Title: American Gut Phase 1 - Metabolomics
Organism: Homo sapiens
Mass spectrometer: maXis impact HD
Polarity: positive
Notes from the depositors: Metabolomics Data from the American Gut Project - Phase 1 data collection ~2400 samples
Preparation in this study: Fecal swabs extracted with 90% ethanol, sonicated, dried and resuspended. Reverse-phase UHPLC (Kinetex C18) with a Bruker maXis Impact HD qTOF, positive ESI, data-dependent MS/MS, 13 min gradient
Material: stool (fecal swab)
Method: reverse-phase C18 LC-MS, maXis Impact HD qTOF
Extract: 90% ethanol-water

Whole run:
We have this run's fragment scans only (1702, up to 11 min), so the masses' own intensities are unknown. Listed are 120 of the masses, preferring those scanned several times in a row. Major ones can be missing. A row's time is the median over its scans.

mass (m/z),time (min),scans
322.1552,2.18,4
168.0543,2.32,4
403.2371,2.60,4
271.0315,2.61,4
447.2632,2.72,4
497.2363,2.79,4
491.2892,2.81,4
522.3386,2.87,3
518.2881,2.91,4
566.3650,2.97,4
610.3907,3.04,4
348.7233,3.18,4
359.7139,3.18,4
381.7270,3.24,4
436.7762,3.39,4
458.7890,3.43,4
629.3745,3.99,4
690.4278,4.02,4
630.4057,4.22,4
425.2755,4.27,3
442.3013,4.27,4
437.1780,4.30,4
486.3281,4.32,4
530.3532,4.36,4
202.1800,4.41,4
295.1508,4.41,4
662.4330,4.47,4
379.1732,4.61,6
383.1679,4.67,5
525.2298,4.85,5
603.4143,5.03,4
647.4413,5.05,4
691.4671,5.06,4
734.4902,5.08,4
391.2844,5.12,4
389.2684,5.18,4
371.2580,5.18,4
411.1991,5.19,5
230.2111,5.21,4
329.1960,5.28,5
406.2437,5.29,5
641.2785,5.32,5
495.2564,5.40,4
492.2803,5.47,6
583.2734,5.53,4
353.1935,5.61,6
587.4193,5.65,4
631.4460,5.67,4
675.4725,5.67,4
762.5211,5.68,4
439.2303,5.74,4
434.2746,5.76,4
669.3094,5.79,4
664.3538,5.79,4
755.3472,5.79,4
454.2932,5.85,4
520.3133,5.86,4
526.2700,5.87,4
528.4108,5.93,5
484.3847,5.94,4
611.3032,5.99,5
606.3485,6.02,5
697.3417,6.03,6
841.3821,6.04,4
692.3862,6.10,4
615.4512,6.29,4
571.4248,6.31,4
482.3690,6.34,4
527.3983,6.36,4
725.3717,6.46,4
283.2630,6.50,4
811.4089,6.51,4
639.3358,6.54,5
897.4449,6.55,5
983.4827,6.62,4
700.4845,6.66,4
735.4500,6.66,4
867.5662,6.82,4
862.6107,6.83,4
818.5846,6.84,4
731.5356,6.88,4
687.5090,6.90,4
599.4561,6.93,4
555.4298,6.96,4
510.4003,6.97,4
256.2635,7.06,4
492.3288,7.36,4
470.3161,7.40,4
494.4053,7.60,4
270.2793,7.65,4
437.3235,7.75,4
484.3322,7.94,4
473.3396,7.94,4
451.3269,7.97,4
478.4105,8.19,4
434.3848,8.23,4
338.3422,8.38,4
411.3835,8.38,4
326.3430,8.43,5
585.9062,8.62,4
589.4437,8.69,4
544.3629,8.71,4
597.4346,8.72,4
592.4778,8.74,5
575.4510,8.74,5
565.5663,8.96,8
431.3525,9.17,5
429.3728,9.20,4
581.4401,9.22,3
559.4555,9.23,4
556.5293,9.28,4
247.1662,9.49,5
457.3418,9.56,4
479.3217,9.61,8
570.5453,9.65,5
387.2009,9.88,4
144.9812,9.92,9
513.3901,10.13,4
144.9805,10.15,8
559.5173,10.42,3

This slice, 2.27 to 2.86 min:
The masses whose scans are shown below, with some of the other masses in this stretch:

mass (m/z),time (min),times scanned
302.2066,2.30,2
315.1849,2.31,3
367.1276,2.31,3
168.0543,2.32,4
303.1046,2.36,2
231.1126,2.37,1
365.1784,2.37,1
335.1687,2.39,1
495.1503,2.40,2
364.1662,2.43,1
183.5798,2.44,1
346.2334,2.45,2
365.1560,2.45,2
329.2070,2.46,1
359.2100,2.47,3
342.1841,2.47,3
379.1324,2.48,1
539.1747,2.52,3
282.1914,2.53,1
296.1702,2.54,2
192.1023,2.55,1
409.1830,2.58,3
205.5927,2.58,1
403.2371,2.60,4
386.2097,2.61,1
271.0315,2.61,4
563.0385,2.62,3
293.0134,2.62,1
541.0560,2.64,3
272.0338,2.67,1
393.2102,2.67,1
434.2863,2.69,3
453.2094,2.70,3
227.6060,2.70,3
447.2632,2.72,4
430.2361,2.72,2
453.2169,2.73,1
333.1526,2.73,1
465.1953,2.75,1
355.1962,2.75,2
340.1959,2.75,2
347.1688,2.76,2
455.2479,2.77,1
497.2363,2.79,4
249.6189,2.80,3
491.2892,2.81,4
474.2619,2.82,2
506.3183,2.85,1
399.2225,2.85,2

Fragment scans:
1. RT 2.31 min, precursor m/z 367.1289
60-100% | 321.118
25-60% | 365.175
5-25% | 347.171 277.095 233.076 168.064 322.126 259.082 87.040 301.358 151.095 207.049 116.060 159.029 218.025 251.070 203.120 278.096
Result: Tentative composition C20H19N2O5+. A better scan would help confirm this.

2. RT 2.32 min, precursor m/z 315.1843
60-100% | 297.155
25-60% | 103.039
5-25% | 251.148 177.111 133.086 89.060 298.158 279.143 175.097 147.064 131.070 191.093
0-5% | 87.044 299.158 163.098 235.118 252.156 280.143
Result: Reads as magnesium adduct ion (MgC15H31O3S+).

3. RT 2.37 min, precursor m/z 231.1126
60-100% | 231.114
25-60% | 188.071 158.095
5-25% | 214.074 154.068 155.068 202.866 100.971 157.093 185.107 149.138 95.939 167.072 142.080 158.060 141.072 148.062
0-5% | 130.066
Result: Ion formula C13H15N2O2+; adduct and structure open.

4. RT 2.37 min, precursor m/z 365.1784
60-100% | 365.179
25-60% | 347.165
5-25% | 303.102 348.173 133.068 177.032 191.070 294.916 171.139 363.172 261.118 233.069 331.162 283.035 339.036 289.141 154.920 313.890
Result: Formula candidates: C20H29O4S+ 0.17. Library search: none.

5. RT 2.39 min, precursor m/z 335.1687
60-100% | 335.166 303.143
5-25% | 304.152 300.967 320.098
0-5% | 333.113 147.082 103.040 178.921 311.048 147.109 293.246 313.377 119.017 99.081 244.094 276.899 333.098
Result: Losses from the precursor: CH4O to 303.143. By mass alone: 103.040 C4H7O3+, 99.081 C6H11O+. Formula candidates: C15H27O8+ 0.09. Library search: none.

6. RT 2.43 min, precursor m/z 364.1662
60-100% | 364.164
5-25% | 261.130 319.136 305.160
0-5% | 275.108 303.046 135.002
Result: Tentative composition C21H22N3O3+. A better scan would help confirm this.

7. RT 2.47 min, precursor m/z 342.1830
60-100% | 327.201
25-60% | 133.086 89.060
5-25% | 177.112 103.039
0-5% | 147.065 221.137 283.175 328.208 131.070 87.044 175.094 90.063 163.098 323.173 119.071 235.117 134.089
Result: Reads as magnesium adduct ion (MgC18H28N3S+).

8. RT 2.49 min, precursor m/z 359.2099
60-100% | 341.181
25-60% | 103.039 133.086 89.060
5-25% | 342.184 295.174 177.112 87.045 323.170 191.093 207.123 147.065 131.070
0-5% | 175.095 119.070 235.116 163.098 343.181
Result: Reads as magnesium adduct ion (MgC17H35O4S+).

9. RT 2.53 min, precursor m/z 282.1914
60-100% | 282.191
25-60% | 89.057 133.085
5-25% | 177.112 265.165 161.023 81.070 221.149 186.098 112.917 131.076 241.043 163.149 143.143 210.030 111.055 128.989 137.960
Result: Tentative composition C12H28NO6+. A better scan would help confirm this.

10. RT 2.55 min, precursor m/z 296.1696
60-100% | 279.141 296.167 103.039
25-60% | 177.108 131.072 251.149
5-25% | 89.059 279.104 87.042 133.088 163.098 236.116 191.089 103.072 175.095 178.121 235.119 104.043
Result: By mass alone: 103.039 C4H7O3+, 89.059 C4H9O2+. No formula scored well. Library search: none.

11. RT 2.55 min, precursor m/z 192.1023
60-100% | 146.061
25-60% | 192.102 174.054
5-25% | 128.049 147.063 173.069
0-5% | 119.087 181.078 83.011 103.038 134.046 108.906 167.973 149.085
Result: Ion formula C11H14NO2+; adduct and structure open. A better scan would help confirm this.

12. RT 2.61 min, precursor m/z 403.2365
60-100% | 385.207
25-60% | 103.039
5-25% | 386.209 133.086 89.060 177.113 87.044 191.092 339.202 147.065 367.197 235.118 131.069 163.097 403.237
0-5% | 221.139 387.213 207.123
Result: Reads as magnesium adduct ion (MgC14H36N4O6Na+).

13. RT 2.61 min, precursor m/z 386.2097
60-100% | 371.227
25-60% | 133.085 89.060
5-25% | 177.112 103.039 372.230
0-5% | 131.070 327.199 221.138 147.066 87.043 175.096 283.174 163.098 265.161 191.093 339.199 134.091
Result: Reads as magnesium adduct ion (MgC13H34N2O9+).

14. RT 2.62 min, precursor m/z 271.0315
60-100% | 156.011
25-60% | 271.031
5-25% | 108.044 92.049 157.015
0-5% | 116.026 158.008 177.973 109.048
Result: Neutral formula C9H10N4O2S2 ([M+H]+); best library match sulfamethizole, SMILES Cc1nnc(NS(=O)(=O)c2ccc(N)cc2)s1. Class: Benzenoids / Benzene and substituted derivatives.
Peak assignments: 271.031: C9H11N4O2S2+ precursor | 158.008: C6H8NS2+ | 156.011: C6H6NO2S+ | 116.026: C3H6N3S+ | 108.044: C6H6NO+ | 92.049: C6H6N+

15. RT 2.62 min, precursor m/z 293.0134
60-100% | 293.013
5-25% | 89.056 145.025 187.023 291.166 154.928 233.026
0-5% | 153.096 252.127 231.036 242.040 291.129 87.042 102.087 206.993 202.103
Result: Comes out with scan 14, and the two masses fit one molecule, C9H10N4O2S2, as [M+H]+ there and [M+Na]+ here. The ion is then C9H10N4NaO2S2+.

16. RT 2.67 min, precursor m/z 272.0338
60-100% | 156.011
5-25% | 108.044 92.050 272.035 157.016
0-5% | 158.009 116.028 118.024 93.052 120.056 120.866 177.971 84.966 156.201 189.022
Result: Tentatively sulfamethizole, Cc1nnc(NS(=O)(=O)c2ccc(N)cc2)s1 (C9H10N4O2S2, [M+H]+). What was isolated is the M+1 isotope of that ion.

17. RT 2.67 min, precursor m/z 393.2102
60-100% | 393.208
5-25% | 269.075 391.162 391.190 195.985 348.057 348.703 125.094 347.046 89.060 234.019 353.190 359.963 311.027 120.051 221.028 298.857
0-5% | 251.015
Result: Ion formula C16H34NaO9+; adduct and structure open. This ion alone may not settle the call.

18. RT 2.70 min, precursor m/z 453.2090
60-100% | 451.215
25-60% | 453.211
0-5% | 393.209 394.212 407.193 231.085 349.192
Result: Tentative composition C18H38KO10+. This ion alone may not settle the call. Much of the strong signal is not assigned to this ion.

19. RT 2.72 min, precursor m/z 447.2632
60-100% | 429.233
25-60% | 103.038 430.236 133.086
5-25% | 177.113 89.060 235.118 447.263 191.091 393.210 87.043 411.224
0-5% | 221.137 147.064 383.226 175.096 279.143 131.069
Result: By mass alone: 103.038 C4H7O3+, 89.060 C4H9O2+, 87.043 C4H7O2+. No formula scored well. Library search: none.

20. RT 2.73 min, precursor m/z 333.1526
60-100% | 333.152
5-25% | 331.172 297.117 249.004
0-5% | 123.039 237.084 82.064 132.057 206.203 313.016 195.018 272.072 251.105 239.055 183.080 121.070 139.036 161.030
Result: Tentative composition C13H26NaO8+. This ion alone may not settle the call.

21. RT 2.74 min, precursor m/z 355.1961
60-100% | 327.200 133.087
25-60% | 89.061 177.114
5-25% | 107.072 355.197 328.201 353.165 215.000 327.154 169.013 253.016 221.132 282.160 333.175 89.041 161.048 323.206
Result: Tentative composition C15H31O9+. A better scan would help confirm this.
Peak assignments: 355.197: C15H31O9+ precursor | 327.200: C14H31O8+ | 169.013: C7H5O5+
Candidates for C15H30O9 [M+H]+, with the chance of each: O=C(O)CCOCCOCCOCCOCCOCCOCCO (25%) | COC(=O)COCCOCCOCCOCCOCCOCCO (6%) | none of these (69%)

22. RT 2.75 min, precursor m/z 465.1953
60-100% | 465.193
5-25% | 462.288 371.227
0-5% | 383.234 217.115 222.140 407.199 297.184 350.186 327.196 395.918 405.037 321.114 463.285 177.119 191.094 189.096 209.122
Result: Tentative composition C18H34NaO12+. A better scan would help confirm this.

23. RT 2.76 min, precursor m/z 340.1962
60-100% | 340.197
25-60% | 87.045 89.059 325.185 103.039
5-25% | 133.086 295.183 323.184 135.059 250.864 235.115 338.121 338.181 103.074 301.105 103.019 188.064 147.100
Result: Ion formula C14H30NO8+; adduct and structure open. A better scan would help confirm this.

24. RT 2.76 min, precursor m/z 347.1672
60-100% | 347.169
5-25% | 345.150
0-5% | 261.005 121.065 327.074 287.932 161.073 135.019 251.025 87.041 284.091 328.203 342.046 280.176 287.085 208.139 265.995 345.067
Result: Tentative composition C14H28NaO8+. This ion alone may not settle the call.

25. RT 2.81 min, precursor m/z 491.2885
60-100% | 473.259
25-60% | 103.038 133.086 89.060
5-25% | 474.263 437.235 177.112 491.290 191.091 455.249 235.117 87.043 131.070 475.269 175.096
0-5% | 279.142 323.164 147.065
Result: Tentative composition C28H44O5P+. The call may need more than this one scan.

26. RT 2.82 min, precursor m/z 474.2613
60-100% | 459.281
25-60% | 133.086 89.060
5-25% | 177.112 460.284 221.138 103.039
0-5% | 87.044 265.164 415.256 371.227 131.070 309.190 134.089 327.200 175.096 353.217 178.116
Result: By mass alone: 103.039 C4H7O3+, 89.060 C4H9O2+. No formula scored well. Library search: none.

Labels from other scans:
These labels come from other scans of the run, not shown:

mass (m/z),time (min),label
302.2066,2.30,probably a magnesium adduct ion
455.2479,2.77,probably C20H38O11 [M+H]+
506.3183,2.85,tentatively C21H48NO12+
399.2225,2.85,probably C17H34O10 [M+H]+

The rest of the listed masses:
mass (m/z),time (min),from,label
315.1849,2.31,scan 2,"probably a magnesium adduct ion, in a PEG-type series, so probably a contaminant"
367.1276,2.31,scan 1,tentatively C20H19N2O5+
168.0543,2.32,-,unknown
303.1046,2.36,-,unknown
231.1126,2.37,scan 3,probably C13H15N2O2+
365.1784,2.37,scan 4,unknown
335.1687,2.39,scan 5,unknown
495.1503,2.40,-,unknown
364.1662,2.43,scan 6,tentatively C21H22N3O3+
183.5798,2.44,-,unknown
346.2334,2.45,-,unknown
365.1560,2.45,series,"probably a PEG-type polymer or detergent, in a series 44.026 Da apart in neutral mass"
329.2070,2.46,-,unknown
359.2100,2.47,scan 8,"probably a magnesium adduct ion, in a PEG-type series, so probably a contaminant"
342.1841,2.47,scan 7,"probably a magnesium adduct ion, in a PEG-type series, so probably a contaminant"
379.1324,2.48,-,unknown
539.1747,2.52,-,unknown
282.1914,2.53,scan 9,tentatively C12H28NO6+
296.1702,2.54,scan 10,unknown
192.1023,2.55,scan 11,probably C11H14NO2+
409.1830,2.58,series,"probably a PEG-type polymer or detergent, in a series 44.026 Da apart in neutral mass"
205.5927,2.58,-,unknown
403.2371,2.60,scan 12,"probably a magnesium adduct ion, in a PEG-type series, so probably a contaminant"
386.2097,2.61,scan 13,"probably a magnesium adduct ion, in a PEG-type series, so probably a contaminant"
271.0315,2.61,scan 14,"putatively sulfamethizole, C9H10N4O2S2 [M+H]+, often an added standard"
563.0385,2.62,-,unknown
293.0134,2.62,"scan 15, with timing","probably [M+Na]+ of the molecule that gives 271.0315 (putatively sulfamethizole), often an added standard"
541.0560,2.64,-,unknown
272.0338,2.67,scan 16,perhaps an isotope peak of C9H11N4O2S2+
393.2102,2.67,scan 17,probably C16H34NaO9+
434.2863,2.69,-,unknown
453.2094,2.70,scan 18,"tentatively C18H38KO10+ (the spectrum may be mixed), in a PEG-type series, so probably a contaminant"
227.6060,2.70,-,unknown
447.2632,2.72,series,"probably a PEG-type polymer or detergent, in a series 44.026 Da apart in neutral mass"
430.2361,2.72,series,"probably a PEG-type polymer or detergent, in a series 44.026 Da apart in neutral mass"
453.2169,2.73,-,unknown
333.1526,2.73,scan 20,tentatively C13H26NaO8+
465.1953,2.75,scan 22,tentatively C18H34NaO12+
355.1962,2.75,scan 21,tentatively C15H31O9+
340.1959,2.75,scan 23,probably C14H30NO8+
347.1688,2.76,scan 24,tentatively C14H28NaO8+
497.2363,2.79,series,"probably a PEG-type polymer or detergent, in a series 44.026 Da apart in neutral mass"
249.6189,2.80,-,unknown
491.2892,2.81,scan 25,"tentatively C28H44O5P+, in a PEG-type series, so probably a contaminant"
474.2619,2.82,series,"probably a PEG-type polymer or detergent, in a series 44.026 Da apart in neutral mass"

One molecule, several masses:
- At 2.61 min, 2 masses probably come from one molecule, putatively sulfamethizole (C9H10N4O2S2), often an added standard: 271.0315 [M+H]+ and 293.0134 [M+Na]+.